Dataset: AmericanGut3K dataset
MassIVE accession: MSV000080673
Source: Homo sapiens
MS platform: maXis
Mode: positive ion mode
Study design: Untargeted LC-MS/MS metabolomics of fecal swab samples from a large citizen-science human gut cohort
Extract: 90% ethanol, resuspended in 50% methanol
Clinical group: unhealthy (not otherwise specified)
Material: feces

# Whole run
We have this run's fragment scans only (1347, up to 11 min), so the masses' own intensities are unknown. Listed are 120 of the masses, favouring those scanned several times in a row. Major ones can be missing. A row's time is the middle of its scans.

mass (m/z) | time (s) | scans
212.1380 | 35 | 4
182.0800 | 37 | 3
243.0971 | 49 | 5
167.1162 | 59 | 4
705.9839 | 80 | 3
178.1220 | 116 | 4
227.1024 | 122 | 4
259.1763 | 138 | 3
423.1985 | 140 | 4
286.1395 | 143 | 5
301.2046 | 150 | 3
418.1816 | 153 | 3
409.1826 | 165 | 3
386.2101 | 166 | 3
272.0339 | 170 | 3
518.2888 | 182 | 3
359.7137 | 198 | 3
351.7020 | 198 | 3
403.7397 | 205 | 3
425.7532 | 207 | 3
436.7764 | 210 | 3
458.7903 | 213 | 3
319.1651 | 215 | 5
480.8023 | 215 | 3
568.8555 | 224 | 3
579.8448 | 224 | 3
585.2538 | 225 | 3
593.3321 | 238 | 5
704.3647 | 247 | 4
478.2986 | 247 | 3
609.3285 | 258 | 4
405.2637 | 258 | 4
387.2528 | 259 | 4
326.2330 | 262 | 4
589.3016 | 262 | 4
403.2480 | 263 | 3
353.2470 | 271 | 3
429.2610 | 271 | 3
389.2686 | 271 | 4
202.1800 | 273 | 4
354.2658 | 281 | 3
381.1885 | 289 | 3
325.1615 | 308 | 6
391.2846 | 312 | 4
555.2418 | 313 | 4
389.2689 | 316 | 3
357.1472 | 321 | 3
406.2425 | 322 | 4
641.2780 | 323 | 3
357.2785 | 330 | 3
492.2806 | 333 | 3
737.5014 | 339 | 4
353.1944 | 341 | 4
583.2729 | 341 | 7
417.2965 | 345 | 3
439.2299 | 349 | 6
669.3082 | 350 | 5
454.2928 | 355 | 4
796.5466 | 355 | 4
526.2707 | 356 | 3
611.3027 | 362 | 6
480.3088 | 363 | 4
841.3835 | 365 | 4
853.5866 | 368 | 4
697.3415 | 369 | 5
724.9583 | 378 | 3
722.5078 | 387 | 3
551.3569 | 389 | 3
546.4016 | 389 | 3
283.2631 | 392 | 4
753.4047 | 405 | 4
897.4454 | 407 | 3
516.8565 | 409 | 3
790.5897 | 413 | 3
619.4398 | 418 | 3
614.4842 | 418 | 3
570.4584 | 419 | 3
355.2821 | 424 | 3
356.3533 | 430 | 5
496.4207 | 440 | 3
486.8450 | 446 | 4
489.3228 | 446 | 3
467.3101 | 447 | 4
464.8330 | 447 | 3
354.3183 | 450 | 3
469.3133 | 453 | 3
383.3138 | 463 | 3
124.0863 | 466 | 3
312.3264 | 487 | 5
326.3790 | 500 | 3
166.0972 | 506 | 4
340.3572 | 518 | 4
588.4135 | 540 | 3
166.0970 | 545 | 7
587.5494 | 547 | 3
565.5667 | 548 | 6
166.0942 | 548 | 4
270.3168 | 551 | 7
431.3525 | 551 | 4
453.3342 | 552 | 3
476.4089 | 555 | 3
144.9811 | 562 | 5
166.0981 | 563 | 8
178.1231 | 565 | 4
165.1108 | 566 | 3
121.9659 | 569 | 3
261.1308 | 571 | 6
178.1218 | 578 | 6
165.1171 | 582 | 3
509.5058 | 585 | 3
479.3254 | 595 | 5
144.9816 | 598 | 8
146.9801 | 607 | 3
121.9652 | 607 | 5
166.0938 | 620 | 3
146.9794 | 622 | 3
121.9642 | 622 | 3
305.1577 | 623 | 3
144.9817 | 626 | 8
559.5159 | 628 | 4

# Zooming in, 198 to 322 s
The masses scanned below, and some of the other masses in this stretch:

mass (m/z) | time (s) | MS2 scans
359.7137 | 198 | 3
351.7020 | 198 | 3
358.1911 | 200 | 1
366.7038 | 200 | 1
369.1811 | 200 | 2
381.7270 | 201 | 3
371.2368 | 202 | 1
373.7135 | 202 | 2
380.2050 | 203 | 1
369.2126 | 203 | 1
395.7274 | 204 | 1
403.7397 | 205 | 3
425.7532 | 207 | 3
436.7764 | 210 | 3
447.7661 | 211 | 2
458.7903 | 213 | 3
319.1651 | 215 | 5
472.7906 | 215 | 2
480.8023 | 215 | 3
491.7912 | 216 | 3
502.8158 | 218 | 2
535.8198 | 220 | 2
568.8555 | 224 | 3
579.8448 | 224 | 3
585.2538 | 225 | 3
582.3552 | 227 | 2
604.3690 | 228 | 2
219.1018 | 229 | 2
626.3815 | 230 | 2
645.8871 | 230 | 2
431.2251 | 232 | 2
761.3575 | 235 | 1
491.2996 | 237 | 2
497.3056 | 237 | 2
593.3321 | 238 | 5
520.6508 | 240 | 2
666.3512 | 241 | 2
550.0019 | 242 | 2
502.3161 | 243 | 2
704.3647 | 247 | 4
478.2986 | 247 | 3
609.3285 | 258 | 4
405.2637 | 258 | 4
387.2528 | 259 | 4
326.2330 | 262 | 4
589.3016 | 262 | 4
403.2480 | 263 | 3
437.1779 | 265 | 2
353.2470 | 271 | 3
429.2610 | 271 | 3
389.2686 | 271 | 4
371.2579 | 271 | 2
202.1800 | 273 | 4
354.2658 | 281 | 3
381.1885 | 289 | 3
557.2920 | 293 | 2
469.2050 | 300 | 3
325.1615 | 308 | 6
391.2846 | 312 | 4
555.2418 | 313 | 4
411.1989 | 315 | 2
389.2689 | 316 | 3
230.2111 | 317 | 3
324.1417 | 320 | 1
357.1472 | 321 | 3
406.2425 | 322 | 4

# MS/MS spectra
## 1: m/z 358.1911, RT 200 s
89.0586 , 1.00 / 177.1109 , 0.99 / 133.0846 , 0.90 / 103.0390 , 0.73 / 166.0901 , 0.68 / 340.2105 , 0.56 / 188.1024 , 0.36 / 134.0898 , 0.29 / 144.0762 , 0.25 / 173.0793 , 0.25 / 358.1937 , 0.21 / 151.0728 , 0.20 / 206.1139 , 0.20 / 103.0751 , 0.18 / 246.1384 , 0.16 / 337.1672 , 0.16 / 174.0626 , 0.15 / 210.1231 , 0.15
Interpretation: Ion formula probably C20H25FN3O2+. May be an in-source fragment.

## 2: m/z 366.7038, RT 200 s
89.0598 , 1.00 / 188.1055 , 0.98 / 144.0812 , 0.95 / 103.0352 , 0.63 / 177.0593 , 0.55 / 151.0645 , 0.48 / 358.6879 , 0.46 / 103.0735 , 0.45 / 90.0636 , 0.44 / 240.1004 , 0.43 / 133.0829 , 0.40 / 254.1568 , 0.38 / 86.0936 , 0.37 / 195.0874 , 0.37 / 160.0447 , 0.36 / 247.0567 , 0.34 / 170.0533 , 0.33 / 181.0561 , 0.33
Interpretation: Fragments with one fitting formula: 144.0812 C10H10N+, 89.0598 C4H9O2+. Often a marker: 89.0598 (polyethylene glycol unit); isomers are possible. No confident formula. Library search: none.

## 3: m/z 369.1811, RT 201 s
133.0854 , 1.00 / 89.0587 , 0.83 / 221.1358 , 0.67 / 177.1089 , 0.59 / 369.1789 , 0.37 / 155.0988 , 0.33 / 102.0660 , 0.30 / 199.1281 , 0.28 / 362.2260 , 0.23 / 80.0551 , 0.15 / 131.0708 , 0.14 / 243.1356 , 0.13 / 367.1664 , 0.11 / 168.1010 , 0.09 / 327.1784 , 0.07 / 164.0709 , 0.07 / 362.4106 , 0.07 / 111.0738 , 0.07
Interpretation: Ion formula probably C21H25N2O4+. A better scan would help confirm this.

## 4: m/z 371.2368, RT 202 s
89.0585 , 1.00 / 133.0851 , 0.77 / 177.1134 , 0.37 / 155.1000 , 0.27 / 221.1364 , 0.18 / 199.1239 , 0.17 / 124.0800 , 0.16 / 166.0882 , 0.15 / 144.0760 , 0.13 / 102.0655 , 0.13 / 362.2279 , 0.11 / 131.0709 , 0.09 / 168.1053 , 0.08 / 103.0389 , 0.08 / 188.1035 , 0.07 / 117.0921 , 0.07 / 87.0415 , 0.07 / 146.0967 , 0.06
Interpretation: Fragments with one fitting formula: 146.0967 C10H12N+, 144.0760 C5H10N3O2+, 131.0709 C6H11O3+, 103.0389 C4H7O3+, 102.0655 C3H8N3O+, 89.0585 C4H9O2+. Often a marker: 89.0585 (polyethylene glycol unit); isomers are possible. No confident formula. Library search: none.

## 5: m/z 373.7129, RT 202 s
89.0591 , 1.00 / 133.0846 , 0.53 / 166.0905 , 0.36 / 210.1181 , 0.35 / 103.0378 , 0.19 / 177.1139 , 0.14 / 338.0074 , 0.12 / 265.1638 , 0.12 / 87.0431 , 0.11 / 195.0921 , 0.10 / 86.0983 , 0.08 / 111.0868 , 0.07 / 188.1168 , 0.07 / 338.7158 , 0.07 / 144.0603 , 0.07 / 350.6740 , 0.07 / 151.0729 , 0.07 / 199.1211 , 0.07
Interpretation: Fragments with one fitting formula: 103.0378 C4H7O3+, 89.0591 C4H9O2+, 87.0431 C4H7O2+. Often a marker: 89.0591 (polyethylene glycol unit); isomers are possible. No confident formula. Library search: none.

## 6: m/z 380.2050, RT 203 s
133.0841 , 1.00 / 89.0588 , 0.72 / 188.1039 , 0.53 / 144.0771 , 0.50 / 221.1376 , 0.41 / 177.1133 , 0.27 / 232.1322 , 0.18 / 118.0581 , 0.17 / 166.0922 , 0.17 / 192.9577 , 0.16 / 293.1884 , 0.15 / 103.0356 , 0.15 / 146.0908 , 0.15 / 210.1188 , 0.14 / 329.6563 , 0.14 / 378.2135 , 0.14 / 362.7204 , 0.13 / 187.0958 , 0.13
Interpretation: Fragments with one fitting formula: 89.0588 C4H9O2+. Often a marker: 89.0588 (polyethylene glycol unit); isomers are possible. No confident formula. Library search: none.

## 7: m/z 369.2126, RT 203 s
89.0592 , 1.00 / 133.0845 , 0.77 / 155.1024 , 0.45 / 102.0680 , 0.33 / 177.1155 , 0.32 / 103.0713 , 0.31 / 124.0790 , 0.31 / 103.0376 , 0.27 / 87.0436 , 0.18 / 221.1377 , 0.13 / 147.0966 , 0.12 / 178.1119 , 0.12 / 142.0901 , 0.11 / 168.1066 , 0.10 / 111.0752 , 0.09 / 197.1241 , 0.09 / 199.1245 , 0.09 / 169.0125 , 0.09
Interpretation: Fragments with one fitting formula: 89.0592 C4H9O2+, 87.0436 C4H7O2+. Often a marker: 89.0592 (polyethylene glycol unit); isomers are possible. No confident formula. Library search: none.

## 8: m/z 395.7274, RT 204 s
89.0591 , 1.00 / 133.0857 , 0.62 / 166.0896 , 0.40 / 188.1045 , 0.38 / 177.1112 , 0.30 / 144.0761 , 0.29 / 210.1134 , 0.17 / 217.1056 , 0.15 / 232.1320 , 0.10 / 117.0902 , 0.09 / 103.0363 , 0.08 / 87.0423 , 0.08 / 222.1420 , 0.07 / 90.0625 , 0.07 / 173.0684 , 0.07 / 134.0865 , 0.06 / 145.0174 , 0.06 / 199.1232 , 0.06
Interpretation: Fragments with one fitting formula: 144.0761 C5H10N3O2+, 89.0591 C4H9O2+. Often a marker: 89.0591 (polyethylene glycol unit); isomers are possible. No confident formula. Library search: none.

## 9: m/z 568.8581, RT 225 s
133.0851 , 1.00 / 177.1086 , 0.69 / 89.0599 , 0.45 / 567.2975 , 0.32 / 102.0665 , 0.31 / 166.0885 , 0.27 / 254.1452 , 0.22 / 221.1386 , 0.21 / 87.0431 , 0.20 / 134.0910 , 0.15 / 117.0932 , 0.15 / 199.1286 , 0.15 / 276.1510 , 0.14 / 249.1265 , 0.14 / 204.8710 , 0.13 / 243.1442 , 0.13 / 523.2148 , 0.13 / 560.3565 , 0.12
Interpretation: Fragments with one fitting formula: 89.0599 C4H9O2+, 87.0431 C4H7O2+. Often a marker: 89.0599 (polyethylene glycol unit); isomers are possible. No confident formula. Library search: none.

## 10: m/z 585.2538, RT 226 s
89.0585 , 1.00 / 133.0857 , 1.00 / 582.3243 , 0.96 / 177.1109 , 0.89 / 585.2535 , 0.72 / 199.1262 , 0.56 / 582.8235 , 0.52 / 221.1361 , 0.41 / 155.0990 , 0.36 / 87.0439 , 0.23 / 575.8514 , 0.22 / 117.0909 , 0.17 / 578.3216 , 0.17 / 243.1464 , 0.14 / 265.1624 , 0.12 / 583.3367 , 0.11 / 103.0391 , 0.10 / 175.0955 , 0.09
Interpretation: Fragments with one fitting formula: 103.0391 C4H7O3+, 89.0585 C4H9O2+, 87.0439 C4H7O2+. Often a marker: 89.0585 (polyethylene glycol unit); isomers are possible. No confident formula. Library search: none.

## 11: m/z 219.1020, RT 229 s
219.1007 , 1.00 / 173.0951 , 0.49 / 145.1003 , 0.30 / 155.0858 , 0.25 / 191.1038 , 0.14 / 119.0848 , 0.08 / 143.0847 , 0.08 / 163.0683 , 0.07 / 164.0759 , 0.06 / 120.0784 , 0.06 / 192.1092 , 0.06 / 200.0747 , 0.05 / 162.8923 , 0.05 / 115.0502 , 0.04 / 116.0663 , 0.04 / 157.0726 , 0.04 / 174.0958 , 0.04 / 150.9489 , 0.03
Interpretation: C13H15O3+; most likely C13H14O3 as [M+H]+. No structure assigned.
Peak assignments:
- m/z 119.0848 C9H11+ (loss of C4H4O3)
- m/z 143.0847 C11H11+ (loss of C2H4O3)
- m/z 145.1003 C11H13+ (loss of C2H2O3)
- m/z 155.0858 C12H11+ (loss of CH2O2 + H2O)
- m/z 173.0951 C12H13O+ (loss of CH2O2)
- m/z 219.1007 precursor

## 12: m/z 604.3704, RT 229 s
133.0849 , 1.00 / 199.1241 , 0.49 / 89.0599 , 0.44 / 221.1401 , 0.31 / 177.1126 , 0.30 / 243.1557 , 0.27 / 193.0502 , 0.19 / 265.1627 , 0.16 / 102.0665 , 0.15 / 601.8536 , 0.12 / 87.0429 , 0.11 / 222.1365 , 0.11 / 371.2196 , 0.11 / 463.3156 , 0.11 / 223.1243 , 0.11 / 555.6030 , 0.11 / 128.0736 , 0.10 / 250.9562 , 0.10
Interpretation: Ion formula probably C30H54NO11+. A better scan would help confirm this.
Peak assignments:
- m/z 87.0429 C4H7O2+
- m/z 89.0599 C4H9O2+
- m/z 133.0849 C6H13O3+
- m/z 177.1126 C8H17O4+
- m/z 193.0502 C10H9O4+
- m/z 221.1401 C13H19NO2+•
- m/z 265.1627 C12H25O6+

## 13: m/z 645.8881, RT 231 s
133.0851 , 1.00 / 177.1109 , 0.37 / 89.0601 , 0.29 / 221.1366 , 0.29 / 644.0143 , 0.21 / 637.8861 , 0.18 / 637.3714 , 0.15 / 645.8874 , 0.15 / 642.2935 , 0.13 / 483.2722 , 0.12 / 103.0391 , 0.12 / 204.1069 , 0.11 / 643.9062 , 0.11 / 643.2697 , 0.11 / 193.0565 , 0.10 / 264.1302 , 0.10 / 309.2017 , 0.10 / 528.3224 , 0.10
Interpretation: Fragments with one fitting formula: 103.0391 C4H7O3+, 89.0601 C4H9O2+. Often a marker: 89.0601 (polyethylene glycol unit); isomers are possible. No confident formula. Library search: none.

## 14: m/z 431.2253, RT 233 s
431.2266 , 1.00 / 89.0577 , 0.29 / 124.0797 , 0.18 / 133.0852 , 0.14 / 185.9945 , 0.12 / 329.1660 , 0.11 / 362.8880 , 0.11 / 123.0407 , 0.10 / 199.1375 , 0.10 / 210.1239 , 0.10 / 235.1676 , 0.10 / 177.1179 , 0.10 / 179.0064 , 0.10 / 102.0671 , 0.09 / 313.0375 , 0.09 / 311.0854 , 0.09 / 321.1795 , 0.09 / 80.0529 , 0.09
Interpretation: Ion formula probably C19H36NaO9+. This ion alone may not settle the call.

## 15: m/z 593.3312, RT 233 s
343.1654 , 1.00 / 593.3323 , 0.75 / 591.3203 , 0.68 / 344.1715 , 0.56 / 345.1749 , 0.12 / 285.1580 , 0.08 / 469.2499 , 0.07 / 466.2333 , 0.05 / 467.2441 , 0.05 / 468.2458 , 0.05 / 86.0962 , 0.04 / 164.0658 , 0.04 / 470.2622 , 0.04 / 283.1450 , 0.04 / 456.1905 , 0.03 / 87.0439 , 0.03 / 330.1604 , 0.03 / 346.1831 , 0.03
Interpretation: C33H45N4O6+; most likely C33H44N4O6 as [M+H]+. No structure assigned.
Peak assignments:
- m/z 285.1580 C17H21N2O2+
- m/z 343.1654 C19H23N2O4+
- m/z 344.1715 C19H24N2O4+•
- m/z 466.2333 C26H32N3O5+ (loss of C7H13NO)
- m/z 468.2458 C26H34N3O5+ (loss of C7H11NO)
- m/z 469.2499 C30H33N2O3+
- m/z 593.3323 precursor
Ranked candidates for C33H44N4O6 [M+H]+:
- CCC1=C(C)C(=O)NC1CC1=NC(=Cc2[nH]c(CC3NC(=O)C(CC)C3C)c(C)c2CCC(=O)O)C(CCC(=O)O)=C1C (in silico) 0.12
- CCC=C(C)C(Cc1[nH]c(C=C2N=C(CC3NC(=O)C(C)=C3CC)C(C)=C2CCC(=O)O)c(CCC(=O)O)c1C)NC=O 0.04
- something else 0.84

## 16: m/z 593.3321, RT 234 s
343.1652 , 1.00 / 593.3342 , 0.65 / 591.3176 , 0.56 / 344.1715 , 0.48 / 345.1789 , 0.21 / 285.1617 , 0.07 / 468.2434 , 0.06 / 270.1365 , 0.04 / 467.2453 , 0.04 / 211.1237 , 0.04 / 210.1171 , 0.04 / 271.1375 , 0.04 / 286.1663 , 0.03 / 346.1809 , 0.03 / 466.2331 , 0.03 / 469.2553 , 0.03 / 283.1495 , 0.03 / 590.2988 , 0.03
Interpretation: C33H45N4O6+; most likely C33H44N4O6 as [M+H]+. No structure assigned.
Peak assignments:
- m/z 285.1617 C22H21+
- m/z 343.1652 C19H23N2O4+
- m/z 345.1789 C19H25N2O4+
- m/z 593.3342 precursor
Ranked candidates for C33H44N4O6 [M+H]+:
- CCC1=C(C)C(=O)NC1CC1=NC(=Cc2[nH]c(CC3NC(=O)C(CC)C3C)c(C)c2CCC(=O)O)C(CCC(=O)O)=C1C (in silico) 0.12
- CCC=C(C)C(Cc1[nH]c(C=C2N=C(CC3NC(=O)C(C)=C3CC)C(C)=C2CCC(=O)O)c(CCC(=O)O)c1C)NC=O 0.04
- something else 0.84

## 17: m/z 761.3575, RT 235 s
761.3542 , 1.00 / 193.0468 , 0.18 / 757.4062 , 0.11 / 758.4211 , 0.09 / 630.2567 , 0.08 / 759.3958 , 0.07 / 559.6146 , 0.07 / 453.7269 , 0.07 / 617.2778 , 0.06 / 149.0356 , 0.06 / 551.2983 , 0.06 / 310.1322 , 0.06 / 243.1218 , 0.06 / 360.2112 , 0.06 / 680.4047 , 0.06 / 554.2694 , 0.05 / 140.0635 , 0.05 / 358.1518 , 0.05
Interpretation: Ion formula probably C34H58NaO17+. This ion alone may not settle the call.

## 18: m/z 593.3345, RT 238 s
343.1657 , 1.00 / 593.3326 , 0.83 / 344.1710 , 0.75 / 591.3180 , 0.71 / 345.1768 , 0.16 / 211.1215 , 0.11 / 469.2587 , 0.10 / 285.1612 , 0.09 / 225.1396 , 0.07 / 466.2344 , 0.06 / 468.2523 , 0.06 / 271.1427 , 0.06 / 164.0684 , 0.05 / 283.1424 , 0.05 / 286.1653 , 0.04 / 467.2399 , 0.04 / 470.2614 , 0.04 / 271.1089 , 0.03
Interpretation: C33H45N4O6+; most likely C33H44N4O6 as [M+H]+. No structure assigned.
Peak assignments:
- m/z 211.1215 C14H15N2+
- m/z 271.1427 C16H19N2O2+
- m/z 283.1424 C17H19N2O2+
- m/z 286.1653 C14H24NO5+
- m/z 343.1657 C19H23N2O4+
- m/z 344.1710 C19H24N2O4+•
- m/z 467.2399 C28H35O6+ (loss of C5H10N4)
- m/z 468.2523 C31H34NO3+
- m/z 469.2587 C28H37O6+ (loss of C5H8N4)
- m/z 593.3326 precursor
Ranked candidates for C33H44N4O6 [M+H]+:
- CCC1=C(C)C(=O)NC1CC1=NC(=Cc2[nH]c(CC3NC(=O)C(CC)C3C)c(C)c2CCC(=O)O)C(CCC(=O)O)=C1C (in silico) 0.12
- CCC=C(C)C(Cc1[nH]c(C=C2N=C(CC3NC(=O)C(C)=C3CC)C(C)=C2CCC(=O)O)c(CCC(=O)O)c1C)NC=O 0.04
- something else 0.84

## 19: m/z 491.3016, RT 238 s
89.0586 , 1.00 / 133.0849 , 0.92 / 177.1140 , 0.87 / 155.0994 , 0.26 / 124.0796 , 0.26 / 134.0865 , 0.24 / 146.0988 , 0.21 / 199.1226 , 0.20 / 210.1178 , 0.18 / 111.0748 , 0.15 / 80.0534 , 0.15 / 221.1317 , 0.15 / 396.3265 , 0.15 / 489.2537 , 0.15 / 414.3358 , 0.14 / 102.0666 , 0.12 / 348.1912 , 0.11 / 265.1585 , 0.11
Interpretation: Ion formula probably C28H43O7+. A better scan would help confirm this. Some main peaks are unassigned, so the spectrum may be mixed.

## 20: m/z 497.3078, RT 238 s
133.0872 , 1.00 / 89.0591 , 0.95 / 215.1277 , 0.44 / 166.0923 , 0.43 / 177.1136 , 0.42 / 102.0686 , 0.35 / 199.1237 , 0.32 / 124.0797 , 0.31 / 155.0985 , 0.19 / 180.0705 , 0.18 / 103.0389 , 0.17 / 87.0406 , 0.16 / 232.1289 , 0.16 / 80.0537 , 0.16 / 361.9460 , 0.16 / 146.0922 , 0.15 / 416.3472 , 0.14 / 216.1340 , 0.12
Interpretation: Fragments with one fitting formula: 103.0389 C4H7O3+, 89.0591 C4H9O2+. Often a marker: 89.0591 (polyethylene glycol unit); isomers are possible. No confident formula. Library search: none.

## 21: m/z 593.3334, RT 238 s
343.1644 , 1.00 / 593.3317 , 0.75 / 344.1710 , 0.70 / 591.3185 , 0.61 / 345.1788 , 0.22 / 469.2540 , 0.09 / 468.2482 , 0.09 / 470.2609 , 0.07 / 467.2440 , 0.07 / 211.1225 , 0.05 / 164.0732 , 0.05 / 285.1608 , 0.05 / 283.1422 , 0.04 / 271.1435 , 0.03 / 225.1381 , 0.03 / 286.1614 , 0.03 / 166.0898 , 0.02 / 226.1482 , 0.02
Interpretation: C33H45N4O6+; most likely C33H44N4O6 as [M+H]+. No structure assigned.
Peak assignments:
- m/z 211.1225 C14H15N2+
- m/z 285.1608 C17H21N2O2+
- m/z 343.1644 C19H23N2O4+
- m/z 344.1710 C19H24N2O4+•
- m/z 345.1788 C19H25N2O4+
- m/z 468.2482 C26H34N3O5+ (loss of C7H11NO)
- m/z 470.2609 C26H36N3O5+ (loss of C7H9NO)
- m/z 593.3317 precursor
Ranked candidates for C33H44N4O6 [M+H]+:
- CCC1=C(C)C(=O)NC1CC1=NC(=Cc2[nH]c(CC3NC(=O)C(CC)C3C)c(C)c2CCC(=O)O)C(CCC(=O)O)=C1C (in silico) 0.12
- CCC=C(C)C(Cc1[nH]c(C=C2N=C(CC3NC(=O)C(C)=C3CC)C(C)=C2CCC(=O)O)c(CCC(=O)O)c1C)NC=O 0.04
- something else 0.84

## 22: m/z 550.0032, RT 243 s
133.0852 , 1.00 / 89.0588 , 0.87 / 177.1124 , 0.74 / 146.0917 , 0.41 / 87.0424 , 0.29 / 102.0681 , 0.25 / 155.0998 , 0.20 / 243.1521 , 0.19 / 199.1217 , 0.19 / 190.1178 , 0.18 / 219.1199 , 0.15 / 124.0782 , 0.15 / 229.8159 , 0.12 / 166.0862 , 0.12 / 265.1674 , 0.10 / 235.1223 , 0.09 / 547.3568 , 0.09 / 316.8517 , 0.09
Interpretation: Fragments with one fitting formula: 146.0917 C5H12N3O2+, 89.0588 C4H9O2+. Often a marker: 89.0588 (polyethylene glycol unit); isomers are possible. Tentative formulas, best first: C17H24BrCl2KN5O4+, score 0.17. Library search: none.

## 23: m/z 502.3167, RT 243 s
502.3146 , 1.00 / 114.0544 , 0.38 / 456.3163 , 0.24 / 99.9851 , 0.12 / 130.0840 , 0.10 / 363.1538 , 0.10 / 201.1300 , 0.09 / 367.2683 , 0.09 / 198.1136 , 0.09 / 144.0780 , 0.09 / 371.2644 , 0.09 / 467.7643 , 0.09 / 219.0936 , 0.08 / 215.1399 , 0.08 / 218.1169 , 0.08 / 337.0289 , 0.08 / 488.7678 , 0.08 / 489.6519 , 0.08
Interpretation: Ion formula probably C29H44NO6+. A better scan would help confirm this.

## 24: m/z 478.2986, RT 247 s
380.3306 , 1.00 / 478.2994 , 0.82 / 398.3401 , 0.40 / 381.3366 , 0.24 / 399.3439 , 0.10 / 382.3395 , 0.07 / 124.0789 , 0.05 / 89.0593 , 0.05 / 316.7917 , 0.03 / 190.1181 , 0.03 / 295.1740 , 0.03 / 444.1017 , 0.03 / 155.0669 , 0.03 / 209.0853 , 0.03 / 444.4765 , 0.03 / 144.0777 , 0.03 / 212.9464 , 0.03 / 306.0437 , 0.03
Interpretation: Ion formula probably C27H44NO4S+.
Peak assignments:
- m/z 380.3306 C27H42N+ (loss of H2O4S)
- m/z 398.3401 C27H44NO+ (loss of SO3)
- m/z 478.2994 precursor

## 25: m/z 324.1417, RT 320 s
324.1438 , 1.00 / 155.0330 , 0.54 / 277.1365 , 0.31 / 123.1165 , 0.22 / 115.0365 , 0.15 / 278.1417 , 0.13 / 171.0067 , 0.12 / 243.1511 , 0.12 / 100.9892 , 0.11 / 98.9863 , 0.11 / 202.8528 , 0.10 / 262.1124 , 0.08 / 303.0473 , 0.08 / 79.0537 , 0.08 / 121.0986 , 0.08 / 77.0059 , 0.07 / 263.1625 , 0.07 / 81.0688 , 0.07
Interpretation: Fragments with one fitting formula: 123.1165 C9H15+, 79.0537 C6H7+. No confident formula. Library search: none.

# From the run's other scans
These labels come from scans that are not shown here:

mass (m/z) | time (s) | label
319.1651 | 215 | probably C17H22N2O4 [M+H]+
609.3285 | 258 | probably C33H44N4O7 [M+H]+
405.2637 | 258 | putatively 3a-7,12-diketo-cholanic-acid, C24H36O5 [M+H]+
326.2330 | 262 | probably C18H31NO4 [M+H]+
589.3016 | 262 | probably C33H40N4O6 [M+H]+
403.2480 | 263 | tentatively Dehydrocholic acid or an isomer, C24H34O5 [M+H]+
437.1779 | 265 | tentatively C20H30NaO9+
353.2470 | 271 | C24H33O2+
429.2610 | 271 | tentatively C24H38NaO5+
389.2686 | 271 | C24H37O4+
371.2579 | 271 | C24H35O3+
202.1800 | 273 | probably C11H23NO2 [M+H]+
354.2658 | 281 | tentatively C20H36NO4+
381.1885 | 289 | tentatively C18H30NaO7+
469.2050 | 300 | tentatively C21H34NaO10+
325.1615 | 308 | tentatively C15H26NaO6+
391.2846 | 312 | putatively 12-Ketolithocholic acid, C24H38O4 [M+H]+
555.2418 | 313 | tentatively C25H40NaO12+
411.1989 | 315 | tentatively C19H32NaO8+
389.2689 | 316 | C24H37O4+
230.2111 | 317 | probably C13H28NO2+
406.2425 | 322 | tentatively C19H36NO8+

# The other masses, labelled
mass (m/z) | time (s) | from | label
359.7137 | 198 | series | probably an ethoxylated polymer, one of a series 44.026 Da apart in neutral mass
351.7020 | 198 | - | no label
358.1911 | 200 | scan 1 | tentatively C20H25FN3O2+
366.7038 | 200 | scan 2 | no label
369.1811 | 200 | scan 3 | tentatively C21H25N2O4+
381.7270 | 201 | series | probably an ethoxylated polymer, one of a series 44.026 Da apart in neutral mass
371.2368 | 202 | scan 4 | no label
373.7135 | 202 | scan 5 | no label
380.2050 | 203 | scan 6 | no label
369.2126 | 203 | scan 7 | no label
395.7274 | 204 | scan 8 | no label
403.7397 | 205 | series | probably an ethoxylated polymer, one of a series 44.026 Da apart in neutral mass
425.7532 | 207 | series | probably an ethoxylated polymer, one of a series 44.026 Da apart in neutral mass
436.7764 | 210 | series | probably an ethoxylated polymer, one of a series 44.026 Da apart in neutral mass
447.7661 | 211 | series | probably an ethoxylated polymer, one of a series 44.026 Da apart in neutral mass
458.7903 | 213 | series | probably an ethoxylated polymer, one of a series 44.026 Da apart in neutral mass
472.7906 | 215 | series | probably an ethoxylated polymer, one of a series 44.026 Da apart in neutral mass
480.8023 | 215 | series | probably an ethoxylated polymer, one of a series 44.026 Da apart in neutral mass
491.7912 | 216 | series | probably an ethoxylated polymer, one of a series 44.026 Da apart in neutral mass
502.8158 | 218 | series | probably an ethoxylated polymer, one of a series 44.026 Da apart in neutral mass
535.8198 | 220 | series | probably an ethoxylated polymer, one of a series 44.026 Da apart in neutral mass
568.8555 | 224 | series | probably an ethoxylated polymer, one of a series 44.026 Da apart in neutral mass
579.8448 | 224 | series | probably an ethoxylated polymer, one of a series 44.026 Da apart in neutral mass
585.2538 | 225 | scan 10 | no label
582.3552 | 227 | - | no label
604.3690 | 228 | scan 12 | tentatively C30H54NO11+
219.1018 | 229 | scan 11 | probably C13H14O3 [M+H]+
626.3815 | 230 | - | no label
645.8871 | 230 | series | probably an ethoxylated polymer, one of a series 44.026 Da apart in neutral mass
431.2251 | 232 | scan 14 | tentatively C19H36NaO9+
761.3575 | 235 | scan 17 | tentatively C34H58NaO17+
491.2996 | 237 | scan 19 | tentatively C28H43O7+ (the spectrum may be mixed), in a PEG-type series, so probably a contaminant
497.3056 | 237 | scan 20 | no label
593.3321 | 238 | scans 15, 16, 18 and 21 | probably C33H44N4O6 [M+H]+
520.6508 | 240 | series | probably an ethoxylated polymer, one of a series 44.026 Da apart in neutral mass
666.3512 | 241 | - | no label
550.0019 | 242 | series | probably an ethoxylated polymer, one of a series 44.026 Da apart in neutral mass
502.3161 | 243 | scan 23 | tentatively C29H44NO6+
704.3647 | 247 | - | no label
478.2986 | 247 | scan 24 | tentatively C27H44NO4S+
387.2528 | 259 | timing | probably [M+H-H2O]+ of the molecule that gives 405.2637 (putatively 3a-7,12-diketo-cholanic-acid)
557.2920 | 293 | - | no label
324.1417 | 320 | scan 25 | no label
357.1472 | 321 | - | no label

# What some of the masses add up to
- At 258 s, 2 masses probably come from one molecule, putatively 3a-7,12-diketo-cholanic-acid (C24H36O5): 405.2637 [M+H]+ and 387.2528 [M+H-H2O]+.